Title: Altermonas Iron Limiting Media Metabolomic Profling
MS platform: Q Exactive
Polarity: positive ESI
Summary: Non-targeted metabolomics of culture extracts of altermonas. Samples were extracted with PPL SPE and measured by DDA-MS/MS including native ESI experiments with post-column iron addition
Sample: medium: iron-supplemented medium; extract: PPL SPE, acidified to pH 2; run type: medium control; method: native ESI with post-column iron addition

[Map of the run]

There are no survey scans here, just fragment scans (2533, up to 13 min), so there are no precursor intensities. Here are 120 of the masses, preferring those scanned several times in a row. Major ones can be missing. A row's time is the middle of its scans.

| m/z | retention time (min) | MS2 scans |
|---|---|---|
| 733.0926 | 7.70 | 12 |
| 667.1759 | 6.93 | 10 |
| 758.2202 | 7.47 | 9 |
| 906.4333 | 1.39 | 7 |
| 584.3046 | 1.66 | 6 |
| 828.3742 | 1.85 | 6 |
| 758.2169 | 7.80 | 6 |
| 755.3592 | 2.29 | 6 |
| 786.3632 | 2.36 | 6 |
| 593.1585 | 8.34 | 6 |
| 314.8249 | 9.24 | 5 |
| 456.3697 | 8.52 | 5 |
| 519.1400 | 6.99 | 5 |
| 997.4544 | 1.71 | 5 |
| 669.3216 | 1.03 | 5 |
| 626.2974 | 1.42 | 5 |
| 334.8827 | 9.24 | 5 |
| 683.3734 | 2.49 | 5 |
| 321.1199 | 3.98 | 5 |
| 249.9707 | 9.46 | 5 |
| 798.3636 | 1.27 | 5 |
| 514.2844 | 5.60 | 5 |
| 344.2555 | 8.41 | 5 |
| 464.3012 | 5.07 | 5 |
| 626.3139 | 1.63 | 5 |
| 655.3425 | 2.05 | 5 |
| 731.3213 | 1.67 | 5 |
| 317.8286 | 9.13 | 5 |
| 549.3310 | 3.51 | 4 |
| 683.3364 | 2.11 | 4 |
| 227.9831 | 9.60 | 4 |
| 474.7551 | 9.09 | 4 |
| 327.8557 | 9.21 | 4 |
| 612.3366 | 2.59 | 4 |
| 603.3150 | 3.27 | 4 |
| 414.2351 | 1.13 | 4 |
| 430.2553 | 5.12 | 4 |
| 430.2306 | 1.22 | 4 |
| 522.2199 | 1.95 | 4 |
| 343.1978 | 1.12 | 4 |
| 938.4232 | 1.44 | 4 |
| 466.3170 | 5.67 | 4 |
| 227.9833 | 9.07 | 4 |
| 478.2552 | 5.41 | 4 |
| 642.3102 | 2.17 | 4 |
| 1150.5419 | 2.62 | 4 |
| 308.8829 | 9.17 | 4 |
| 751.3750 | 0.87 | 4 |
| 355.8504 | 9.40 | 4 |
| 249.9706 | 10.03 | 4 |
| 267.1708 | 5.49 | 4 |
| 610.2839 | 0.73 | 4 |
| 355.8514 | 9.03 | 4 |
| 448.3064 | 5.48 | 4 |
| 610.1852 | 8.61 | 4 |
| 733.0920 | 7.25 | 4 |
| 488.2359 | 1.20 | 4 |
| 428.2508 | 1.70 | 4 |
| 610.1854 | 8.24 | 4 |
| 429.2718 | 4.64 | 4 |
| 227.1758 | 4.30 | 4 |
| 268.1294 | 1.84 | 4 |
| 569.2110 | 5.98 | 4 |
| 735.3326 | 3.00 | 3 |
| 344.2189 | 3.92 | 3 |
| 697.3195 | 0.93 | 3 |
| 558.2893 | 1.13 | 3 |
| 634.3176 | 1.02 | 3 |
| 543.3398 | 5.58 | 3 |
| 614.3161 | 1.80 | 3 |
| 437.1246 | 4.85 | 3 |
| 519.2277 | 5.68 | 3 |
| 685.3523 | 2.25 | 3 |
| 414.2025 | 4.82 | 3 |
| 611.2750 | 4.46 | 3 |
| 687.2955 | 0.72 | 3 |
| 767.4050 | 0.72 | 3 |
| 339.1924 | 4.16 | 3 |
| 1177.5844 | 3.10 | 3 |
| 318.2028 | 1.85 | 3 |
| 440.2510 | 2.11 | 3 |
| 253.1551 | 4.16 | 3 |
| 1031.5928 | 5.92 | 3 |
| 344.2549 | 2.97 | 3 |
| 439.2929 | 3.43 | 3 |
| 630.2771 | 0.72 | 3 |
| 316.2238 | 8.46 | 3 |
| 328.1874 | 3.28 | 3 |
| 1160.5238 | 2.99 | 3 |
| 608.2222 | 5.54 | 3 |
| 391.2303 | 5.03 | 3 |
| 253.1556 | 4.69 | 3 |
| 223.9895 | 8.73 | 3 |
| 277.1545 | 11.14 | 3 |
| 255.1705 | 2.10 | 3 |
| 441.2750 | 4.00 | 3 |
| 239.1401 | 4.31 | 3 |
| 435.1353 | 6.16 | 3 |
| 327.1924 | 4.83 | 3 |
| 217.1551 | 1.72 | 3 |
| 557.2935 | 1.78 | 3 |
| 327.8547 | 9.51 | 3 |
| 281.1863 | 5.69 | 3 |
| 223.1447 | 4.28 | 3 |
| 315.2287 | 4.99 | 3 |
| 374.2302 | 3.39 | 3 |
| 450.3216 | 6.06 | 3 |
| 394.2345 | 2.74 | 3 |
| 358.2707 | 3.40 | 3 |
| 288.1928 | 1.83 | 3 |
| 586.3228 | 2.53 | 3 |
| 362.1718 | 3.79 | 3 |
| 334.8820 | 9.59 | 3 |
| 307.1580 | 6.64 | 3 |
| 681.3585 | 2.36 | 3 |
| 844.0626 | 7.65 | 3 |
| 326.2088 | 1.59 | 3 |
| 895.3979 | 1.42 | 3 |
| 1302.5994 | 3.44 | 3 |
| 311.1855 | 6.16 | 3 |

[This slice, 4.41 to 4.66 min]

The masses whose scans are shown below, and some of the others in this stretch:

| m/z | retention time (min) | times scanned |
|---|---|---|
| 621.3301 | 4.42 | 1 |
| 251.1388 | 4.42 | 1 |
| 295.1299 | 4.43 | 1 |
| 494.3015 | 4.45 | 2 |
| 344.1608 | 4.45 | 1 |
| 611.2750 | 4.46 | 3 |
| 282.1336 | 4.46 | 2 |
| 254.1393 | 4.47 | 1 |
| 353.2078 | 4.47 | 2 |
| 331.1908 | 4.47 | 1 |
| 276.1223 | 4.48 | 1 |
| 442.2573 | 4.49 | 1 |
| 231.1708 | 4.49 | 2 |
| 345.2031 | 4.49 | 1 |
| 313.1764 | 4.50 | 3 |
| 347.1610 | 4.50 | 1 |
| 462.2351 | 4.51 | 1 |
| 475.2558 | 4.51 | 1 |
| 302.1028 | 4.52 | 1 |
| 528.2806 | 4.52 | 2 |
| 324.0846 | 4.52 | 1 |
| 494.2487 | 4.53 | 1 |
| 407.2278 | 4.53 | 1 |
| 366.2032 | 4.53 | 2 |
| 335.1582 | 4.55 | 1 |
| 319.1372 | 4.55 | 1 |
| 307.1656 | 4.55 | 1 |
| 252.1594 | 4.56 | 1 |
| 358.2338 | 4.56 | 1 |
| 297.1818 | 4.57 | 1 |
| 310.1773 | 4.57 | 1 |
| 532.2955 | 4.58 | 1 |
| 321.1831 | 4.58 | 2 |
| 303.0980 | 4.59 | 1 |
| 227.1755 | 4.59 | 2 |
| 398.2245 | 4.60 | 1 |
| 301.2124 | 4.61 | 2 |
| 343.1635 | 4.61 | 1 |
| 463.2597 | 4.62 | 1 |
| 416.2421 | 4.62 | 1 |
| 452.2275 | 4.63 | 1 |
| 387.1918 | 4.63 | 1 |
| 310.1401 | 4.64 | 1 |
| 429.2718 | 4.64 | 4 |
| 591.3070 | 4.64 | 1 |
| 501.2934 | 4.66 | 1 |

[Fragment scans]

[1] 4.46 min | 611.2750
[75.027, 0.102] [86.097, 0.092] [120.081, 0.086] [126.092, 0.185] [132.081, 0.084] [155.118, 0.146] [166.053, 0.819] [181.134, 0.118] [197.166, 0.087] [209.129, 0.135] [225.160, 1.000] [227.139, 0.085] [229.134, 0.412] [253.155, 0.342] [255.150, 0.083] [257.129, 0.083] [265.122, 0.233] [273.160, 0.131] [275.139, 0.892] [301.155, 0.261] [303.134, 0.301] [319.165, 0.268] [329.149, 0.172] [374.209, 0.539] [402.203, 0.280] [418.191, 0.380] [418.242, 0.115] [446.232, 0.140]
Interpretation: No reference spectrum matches. Formula candidates: C36H39N2O7+, score 0.09. Low-mass fragments fit 155.118 C8H15N2O+, 132.081 C9H10N+, 126.092 C7H12NO+, 120.081 C8H10N+, 86.097 C5H12N+.

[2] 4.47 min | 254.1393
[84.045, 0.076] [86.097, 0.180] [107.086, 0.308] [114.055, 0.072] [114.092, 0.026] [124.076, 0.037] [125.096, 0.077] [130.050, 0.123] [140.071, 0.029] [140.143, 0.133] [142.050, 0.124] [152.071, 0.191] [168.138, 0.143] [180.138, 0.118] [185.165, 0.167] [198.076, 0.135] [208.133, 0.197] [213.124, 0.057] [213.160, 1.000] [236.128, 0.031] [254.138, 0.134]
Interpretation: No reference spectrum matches. No formula scored well. Losses from the precursor: CH2O2 to 208.133, C4H8 to 198.076, C2H2O3 to 180.138, C3H2O3 to 168.138. Low-mass fragments fit 152.071 C8H10NO2+, 142.050 C6H8NO3+, 140.143 C9H18N+, 130.050 C5H8NO3+, 125.096 C8H13O+, 114.055 C5H8NO2+, 107.086 C8H11+, 86.097 C5H12N+, 84.045 C4H6NO+. Often a marker: 86.097 (leucine or isoleucine immonium); isomers are possible.

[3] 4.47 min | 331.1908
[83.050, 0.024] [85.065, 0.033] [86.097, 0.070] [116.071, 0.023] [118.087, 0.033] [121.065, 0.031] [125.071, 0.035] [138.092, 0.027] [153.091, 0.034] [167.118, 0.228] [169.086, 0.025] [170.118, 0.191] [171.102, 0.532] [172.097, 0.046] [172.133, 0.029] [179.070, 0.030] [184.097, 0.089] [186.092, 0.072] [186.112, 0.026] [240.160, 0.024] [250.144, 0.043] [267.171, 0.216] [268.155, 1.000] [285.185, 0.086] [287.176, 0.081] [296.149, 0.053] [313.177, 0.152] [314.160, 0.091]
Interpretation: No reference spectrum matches. No formula scored well. Low-mass fragments fit 171.102 C9H15O3+, 170.118 C9H16NO2+, 167.118 C9H15N2O+, 86.097 C5H12N+.

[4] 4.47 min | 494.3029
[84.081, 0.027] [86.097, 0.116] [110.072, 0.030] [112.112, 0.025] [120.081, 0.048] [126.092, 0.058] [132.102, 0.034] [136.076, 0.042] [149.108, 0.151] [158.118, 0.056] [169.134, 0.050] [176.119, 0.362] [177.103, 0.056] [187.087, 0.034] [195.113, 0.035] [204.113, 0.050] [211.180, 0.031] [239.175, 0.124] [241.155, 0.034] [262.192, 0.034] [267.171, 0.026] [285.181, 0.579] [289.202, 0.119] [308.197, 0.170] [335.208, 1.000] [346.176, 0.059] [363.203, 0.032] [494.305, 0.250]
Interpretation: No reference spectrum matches. No formula scored well. Low-mass fragments fit 169.134 C9H17N2O+, 158.118 C8H16NO2+, 149.108 C9H13N2+, 126.092 C7H12NO+, 86.097 C5H12N+.

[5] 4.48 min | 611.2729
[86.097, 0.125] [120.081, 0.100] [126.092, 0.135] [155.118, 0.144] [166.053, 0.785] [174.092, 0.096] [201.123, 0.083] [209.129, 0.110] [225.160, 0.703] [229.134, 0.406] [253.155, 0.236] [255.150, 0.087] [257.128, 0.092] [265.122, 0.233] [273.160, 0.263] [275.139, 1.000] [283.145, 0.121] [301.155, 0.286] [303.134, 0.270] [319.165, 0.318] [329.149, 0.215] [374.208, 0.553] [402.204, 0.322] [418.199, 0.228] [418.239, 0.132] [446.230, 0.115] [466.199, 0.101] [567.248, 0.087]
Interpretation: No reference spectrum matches. No formula scored well. Low-mass fragments fit 155.118 C8H15N2O+, 126.092 C7H12NO+, 120.081 C8H10N+, 86.097 C5H12N+.

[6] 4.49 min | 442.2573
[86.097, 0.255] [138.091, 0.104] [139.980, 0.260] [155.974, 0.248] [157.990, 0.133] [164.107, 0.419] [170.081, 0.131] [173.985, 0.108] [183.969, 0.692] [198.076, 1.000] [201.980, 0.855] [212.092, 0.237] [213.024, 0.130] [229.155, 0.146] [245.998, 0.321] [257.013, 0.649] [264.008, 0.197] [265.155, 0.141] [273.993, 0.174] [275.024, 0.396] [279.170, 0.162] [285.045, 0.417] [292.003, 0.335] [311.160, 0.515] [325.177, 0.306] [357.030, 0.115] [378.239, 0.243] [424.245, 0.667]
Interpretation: Best ion formula, uncertain: C21H36N3O7+. This scan alone may not settle the call. Much of the strong signal is not assigned to this ion.

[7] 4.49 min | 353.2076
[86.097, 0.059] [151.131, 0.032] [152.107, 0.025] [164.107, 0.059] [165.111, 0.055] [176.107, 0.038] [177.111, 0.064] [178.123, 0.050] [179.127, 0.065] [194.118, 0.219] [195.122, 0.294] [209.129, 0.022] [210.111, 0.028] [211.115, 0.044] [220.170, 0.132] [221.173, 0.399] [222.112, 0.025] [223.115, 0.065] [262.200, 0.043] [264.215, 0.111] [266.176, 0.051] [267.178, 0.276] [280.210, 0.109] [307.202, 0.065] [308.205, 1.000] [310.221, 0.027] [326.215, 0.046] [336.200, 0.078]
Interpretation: Ion formula C18H29N2O5+; adduct and structure open. This scan alone may not settle the call. Much of the strong signal is not assigned to this ion.

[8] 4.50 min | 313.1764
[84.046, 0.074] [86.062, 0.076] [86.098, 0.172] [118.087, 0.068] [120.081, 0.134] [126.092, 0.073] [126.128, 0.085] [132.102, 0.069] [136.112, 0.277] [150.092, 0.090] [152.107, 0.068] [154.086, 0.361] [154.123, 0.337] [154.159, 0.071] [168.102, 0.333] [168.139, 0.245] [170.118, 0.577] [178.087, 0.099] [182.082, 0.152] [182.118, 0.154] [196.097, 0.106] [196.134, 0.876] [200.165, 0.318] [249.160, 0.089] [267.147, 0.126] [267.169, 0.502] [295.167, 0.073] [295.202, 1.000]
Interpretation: Ion C15H25N2O5+, likely [M+H]+ of C15H24N2O5; structure open.
Peak formulas, by exact mass: 118.087: C5H12NO2+; 120.081: C8H10N+; 126.092: C7H12NO+; 126.128: C8H16N+; 132.102: C6H14NO2+; 136.112: C9H14N+; 150.092: C9H12NO+; 152.107: C9H14NO+; 154.086: C8H12NO2+; 154.123: C9H16NO+; 154.159: C10H20N+; 168.102: C9H14NO2+; 168.139: C10H18NO+; 170.118: C9H16NO2+; 178.087: C10H12NO2+; 182.082: C9H12NO3+; 182.118: C10H16NO2+; 196.097: C10H14NO3+; 196.134: C11H18NO2+; 200.165: C11H22NO2+; 249.160: C14H21N2O2+ (CH2O2 + H2O lost); 267.147: C14H21NO4+•; 295.167: C15H23N2O4+ (H2O lost)

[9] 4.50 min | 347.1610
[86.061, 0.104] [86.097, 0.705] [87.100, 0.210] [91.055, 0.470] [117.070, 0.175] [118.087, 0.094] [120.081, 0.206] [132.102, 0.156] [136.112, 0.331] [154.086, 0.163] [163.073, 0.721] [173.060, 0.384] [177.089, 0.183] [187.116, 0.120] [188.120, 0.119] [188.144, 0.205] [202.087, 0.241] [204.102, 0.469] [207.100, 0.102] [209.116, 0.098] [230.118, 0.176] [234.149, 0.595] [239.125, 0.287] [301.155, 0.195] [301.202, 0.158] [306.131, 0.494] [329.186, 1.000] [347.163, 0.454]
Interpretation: Best ion formula, uncertain: C18H23N2O5+. This scan alone may not settle the call.
Peak formulas, by exact mass: 86.061: C4H8NO+; 86.097: C5H12N+; 91.055: C7H7+; 117.070: C9H9+; 118.087: C5H12NO2+; 120.081: C8H10N+; 132.102: C6H14NO2+; 136.112: C9H14N+; 154.086: C8H12NO2+; 173.060: C11H9O2+; 188.120: C13H16O+•; 188.144: C13H18N+; 202.087: C12H12NO2+; 204.102: C12H14NO2+; 230.118: C14H16NO2+; 234.149: C14H20NO2+; 301.155: C17H21N2O3+ (CH2O2 lost); 347.163: precursor

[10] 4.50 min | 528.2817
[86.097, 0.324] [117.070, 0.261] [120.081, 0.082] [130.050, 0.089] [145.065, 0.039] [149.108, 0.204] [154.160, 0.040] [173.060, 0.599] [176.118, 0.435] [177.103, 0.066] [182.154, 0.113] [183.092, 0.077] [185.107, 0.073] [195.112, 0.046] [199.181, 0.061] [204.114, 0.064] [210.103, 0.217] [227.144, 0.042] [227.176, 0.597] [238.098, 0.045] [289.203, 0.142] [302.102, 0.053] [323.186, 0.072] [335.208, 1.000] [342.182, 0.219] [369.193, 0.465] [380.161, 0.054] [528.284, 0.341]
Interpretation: Ion C27H38N5O6+, likely [M+H]+ of C27H37N5O6; structure open.
Peak formulas, by exact mass: 86.097: C5H12N+; 117.070: C9H9+; 120.081: C8H10N+; 130.050: C5H8NO3+; 149.108: C9H13N2+; 173.060: C11H9O2+; 176.118: C10H14N3+; 177.103: C10H13N2O+; 182.154: C11H20NO+; 183.092: C12H11N2+; 185.107: C12H13N2+; 195.112: C10H15N2O2+; 199.181: C11H23N2O+; 204.114: C11H14N3O+; 210.103: C13H12N3+; 227.144: C16H19O+; 227.176: C12H23N2O2+; 238.098: C14H12N3O+; 289.203: C16H25N4O+; 302.102: C16H16NO5+; 335.208: C17H27N4O3+; 342.182: C19H24N3O3+; 369.193: C20H25N4O3+; 380.161: C21H22N3O4+; 528.284: precursor

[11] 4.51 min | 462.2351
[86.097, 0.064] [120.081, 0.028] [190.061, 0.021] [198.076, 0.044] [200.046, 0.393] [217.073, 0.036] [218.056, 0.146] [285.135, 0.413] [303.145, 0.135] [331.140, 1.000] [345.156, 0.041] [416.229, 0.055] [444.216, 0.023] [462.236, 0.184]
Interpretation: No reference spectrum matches. No formula scored well. Low-mass fragments fit 86.097 C5H12N+.

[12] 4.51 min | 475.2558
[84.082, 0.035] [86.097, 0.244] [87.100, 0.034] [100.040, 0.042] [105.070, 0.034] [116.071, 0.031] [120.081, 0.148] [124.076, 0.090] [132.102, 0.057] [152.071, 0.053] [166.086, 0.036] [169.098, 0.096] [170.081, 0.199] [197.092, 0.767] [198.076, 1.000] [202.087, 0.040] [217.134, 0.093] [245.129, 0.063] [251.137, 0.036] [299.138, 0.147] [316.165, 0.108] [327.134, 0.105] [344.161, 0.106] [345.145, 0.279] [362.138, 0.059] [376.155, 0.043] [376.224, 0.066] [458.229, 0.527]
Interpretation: Best ion formula, uncertain: C24H35N4O6+. Another ion of the same compound would help confirm this.
Peak formulas, by exact mass: 86.097: C5H12N+; 100.040: C4H6NO2+; 120.081: C8H10N+; 124.076: C7H10NO+; 132.102: C6H14NO2+; 152.071: C8H10NO2+; 169.098: C8H13N2O2+; 170.081: C8H12NO3+; 197.092: C9H13N2O3+; 198.076: C9H12NO4+; 217.134: C13H17N2O+; 245.129: C14H17N2O2+; 299.138: C14H21NO6+•; 316.165: C17H22N3O3+; 327.134: C18H19N2O4+; 344.161: C18H22N3O4+; 345.145: C18H21N2O5+; 376.224: C20H30N3O4+ (C4H5NO2 lost); 458.229: C24H32N3O6+ (NH3 lost)

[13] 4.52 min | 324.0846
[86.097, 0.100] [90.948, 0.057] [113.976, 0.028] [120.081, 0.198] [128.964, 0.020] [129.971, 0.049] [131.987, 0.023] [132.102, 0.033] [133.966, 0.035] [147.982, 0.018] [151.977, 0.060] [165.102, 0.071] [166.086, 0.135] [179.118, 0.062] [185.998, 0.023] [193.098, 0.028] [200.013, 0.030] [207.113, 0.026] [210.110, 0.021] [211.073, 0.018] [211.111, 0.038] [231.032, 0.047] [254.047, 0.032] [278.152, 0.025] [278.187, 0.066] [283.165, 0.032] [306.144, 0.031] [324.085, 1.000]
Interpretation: Ion formula C16H15NNaO5+; adduct and structure open. Another ion of the same compound would help confirm this.

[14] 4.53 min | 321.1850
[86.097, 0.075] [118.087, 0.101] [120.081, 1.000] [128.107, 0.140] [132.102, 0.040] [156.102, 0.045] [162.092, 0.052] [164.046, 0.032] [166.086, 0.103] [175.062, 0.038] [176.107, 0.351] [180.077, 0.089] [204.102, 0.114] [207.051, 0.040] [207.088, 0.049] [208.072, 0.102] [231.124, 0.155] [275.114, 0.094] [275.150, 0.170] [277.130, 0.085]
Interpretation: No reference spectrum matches. No formula scored well. Low-mass fragments fit 128.107 C7H14NO+, 120.081 C8H10N+, 118.087 C5H12NO2+, 86.097 C5H12N+. Often a marker: 120.081 (phenylalanine immonium); isomers are possible.

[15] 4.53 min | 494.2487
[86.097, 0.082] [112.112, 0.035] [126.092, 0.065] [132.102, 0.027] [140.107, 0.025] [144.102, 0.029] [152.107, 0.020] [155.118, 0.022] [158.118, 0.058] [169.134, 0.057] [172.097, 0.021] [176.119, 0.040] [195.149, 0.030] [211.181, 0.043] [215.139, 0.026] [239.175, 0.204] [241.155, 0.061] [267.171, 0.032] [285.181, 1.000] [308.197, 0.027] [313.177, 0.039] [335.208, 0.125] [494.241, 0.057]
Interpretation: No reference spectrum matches. No formula scored well. Low-mass fragments fit 158.118 C8H16NO2+, 126.092 C7H12NO+, 86.097 C5H12N+.

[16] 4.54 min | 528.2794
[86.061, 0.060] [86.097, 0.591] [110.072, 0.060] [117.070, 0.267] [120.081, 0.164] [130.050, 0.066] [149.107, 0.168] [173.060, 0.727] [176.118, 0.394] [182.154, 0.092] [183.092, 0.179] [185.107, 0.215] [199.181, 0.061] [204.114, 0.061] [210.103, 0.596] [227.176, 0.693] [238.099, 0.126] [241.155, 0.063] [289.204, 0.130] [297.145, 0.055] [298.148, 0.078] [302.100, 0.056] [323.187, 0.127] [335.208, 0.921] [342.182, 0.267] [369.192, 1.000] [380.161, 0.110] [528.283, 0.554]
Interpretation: Ion C27H38N5O6+, likely [M+H]+ of C27H37N5O6; structure open. This scan alone may not settle the call.
Peak formulas, by exact mass: 86.061: C4H8NO+; 86.097: C5H12N+; 110.072: C5H8N3+; 117.070: C9H9+; 120.081: C8H10N+; 130.050: C5H8NO3+; 149.107: C9H13N2+; 173.060: C11H9O2+; 176.118: C10H14N3+; 182.154: C11H20NO+; 183.092: C12H11N2+; 185.107: C12H13N2+; 199.181: C11H23N2O+; 204.114: C11H14N3O+; 210.103: C13H12N3+; 227.176: C12H23N2O2+; 238.099: C14H12N3O+; 241.155: C12H21N2O3+; 289.204: C16H25N4O+; 297.145: C14H21N2O5+; 335.208: C17H27N4O3+; 342.182: C19H24N3O3+; 369.192: C20H25N4O3+; 380.161: C21H22N3O4+; 528.283: precursor

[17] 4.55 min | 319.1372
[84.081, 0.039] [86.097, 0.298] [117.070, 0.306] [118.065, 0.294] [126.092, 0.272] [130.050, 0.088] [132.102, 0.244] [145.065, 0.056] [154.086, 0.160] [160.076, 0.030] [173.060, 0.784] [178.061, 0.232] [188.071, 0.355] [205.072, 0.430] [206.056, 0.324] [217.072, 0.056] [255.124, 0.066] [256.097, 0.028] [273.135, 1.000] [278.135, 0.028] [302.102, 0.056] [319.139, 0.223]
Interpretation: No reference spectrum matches. No formula scored well. Low-mass fragments fit 154.086 C8H12NO2+, 132.102 C6H14NO2+, 130.050 C5H8NO3+, 126.092 C7H12NO+, 118.065 C8H8N+, 117.070 C9H9+, 86.097 C5H12N+. Often a marker: 86.097 (leucine or isoleucine immonium); isomers are possible.

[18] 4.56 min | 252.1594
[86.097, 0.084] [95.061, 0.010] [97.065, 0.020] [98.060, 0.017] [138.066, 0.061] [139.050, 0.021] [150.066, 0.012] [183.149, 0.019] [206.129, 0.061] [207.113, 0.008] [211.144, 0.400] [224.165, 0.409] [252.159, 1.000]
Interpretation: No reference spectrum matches. No formula scored well. Losses from the precursor: CO to 224.165. Low-mass fragments fit 86.097 C5H12N+. Often a marker: 86.097 (leucine or isoleucine immonium); isomers are possible.

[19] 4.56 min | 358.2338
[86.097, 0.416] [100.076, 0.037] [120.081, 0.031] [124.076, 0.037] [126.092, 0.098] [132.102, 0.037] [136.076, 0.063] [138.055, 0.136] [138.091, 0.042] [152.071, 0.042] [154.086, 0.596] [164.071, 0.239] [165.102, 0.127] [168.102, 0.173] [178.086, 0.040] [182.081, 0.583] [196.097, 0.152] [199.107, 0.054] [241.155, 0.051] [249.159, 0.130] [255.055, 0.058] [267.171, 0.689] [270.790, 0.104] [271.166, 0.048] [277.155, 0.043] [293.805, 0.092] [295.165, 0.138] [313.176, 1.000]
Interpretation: Best ion formula, uncertain: C17H32N3O5+. This scan alone may not settle the call.
Peak formulas, by exact mass: 86.097: C5H12N+; 126.092: C7H12NO+; 136.076: C8H10NO+; 138.055: C7H8NO2+; 138.091: C8H12NO+; 152.071: C8H10NO2+; 154.086: C8H12NO2+; 164.071: C9H10NO2+; 165.102: C9H13N2O+; 168.102: C9H14NO2+; 182.081: C9H12NO3+; 196.097: C10H14NO3+; 241.155: C12H21N2O3+; 249.159: C14H21N2O2+; 267.171: C14H23N2O3+ (C3H9NO2 lost); 271.166: C13H23N2O4+ (C4H9NO lost); 277.155: C15H21N2O3+; 295.165: C15H23N2O4+; 313.176: C15H25N2O5+ (C2H7N lost)

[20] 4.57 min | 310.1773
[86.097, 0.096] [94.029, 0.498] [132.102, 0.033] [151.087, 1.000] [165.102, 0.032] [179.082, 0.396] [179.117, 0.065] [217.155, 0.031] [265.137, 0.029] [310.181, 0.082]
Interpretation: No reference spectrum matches. Formula candidates: C15H24N3O4+, score 0.46. Low-mass fragments fit 151.087 C8H11N2O+, 94.029 C5H4NO+, 86.097 C5H12N+.

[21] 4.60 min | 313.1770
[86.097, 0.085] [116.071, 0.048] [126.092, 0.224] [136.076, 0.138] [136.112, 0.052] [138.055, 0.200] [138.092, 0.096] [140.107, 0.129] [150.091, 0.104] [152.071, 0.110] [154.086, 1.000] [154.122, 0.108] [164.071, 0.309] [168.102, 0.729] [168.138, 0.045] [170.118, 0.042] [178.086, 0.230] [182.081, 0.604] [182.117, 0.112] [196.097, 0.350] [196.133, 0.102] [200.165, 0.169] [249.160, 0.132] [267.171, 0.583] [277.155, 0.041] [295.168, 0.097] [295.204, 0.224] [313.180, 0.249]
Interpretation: Ion C15H25N2O5+, likely [M+H]+ of C15H24N2O5; structure open.
Peak formulas, by exact mass: 86.097: C5H12N+; 116.071: C5H10NO2+; 126.092: C7H12NO+; 136.076: C8H10NO+; 136.112: C9H14N+; 138.055: C7H8NO2+; 138.092: C8H12NO+; 140.107: C8H14NO+; 150.091: C9H12NO+; 152.071: C8H10NO2+; 154.086: C8H12NO2+; 154.122: C9H16NO+; 164.071: C9H10NO2+; 168.102: C9H14NO2+; 168.138: C10H18NO+; 170.118: C9H16NO2+; 178.086: C10H12NO2+; 182.081: C9H12NO3+; 182.117: C10H16NO2+; 196.097: C10H14NO3+; 196.133: C11H18NO2+; 200.165: C11H22NO2+; 249.160: C14H21N2O2+ (CH2O2 + H2O lost); 267.171: C14H23N2O3+ (CH2O2 lost); 277.155: C15H21N2O3+ (2 H2O lost)

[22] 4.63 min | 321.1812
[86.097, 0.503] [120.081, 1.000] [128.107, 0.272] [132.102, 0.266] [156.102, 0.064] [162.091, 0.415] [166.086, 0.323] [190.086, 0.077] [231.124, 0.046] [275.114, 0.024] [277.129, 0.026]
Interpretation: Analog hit: Phe-C6:0 | CCCCCC(=O)NC(Cc1ccccc1)C(=O)O | [M+H]+ | delta +57.0215 | +C2H3NO. Likely C17H24N2O4, observed as [M+H]+. The formula is firmer than the structure.
Peak formulas, by exact mass: 86.097: C5H12N+; 120.081: C8H10N+; 128.107: C7H14NO+; 132.102: C6H14NO2+; 156.102: C8H14NO2+; 162.091: C10H12NO+; 166.086: C9H12NO2+; 190.086: C11H12NO2+

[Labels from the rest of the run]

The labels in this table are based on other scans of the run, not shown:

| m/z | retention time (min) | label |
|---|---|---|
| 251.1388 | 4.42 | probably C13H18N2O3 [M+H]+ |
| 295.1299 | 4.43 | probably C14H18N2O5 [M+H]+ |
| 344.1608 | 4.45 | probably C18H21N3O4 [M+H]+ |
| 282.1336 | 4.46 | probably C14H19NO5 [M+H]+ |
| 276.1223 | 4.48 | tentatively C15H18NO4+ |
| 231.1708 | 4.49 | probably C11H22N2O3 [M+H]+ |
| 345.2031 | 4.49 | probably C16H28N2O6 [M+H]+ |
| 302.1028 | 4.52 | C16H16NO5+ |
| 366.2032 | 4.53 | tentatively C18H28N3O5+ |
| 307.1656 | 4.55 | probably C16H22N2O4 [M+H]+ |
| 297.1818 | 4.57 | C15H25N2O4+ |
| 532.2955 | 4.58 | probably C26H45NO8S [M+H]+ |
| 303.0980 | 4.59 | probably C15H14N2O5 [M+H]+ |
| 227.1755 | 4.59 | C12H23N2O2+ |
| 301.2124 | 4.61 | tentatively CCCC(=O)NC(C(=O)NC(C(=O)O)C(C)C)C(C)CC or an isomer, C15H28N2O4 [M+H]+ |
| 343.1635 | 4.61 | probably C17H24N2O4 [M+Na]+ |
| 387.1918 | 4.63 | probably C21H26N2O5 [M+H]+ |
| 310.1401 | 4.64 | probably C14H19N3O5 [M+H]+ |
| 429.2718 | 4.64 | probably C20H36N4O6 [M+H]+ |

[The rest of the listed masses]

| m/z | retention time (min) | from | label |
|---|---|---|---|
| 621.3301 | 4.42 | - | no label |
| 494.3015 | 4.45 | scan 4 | no label |
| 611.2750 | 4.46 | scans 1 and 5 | no label |
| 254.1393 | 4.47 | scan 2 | no label |
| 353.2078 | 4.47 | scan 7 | probably C18H29N2O5+ (the spectrum may be mixed) |
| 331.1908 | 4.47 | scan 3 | no label |
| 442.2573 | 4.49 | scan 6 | tentatively C21H36N3O7+ (the spectrum may be mixed) |
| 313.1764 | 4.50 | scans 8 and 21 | probably C15H24N2O5 [M+H]+ |
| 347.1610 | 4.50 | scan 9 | tentatively C18H23N2O5+ |
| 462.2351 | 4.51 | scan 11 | no label |
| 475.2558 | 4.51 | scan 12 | tentatively C24H35N4O6+ |
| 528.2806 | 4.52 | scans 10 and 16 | probably C27H37N5O6 [M+H]+ |
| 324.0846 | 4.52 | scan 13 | probably C16H15NNaO5+ |
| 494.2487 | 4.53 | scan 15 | no label |
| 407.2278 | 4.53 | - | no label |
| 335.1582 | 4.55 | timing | probably [M+Na]+ of the molecule that gives 313.1764 (C15H24N2O5) |
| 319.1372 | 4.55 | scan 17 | no label |
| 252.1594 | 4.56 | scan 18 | no label |
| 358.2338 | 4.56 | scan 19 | tentatively C17H32N3O5+ |
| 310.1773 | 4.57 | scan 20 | no label |
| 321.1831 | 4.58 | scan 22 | probably C17H24N2O4 [M+H]+ |
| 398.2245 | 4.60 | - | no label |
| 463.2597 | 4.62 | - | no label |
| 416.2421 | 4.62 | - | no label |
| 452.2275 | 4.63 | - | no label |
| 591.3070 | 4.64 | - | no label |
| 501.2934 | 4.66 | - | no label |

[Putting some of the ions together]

- At 4.50 min, 2 masses probably come from one molecule, C15H24N2O5: 313.1764 [M+H]+ and 335.1582 [M+Na]+.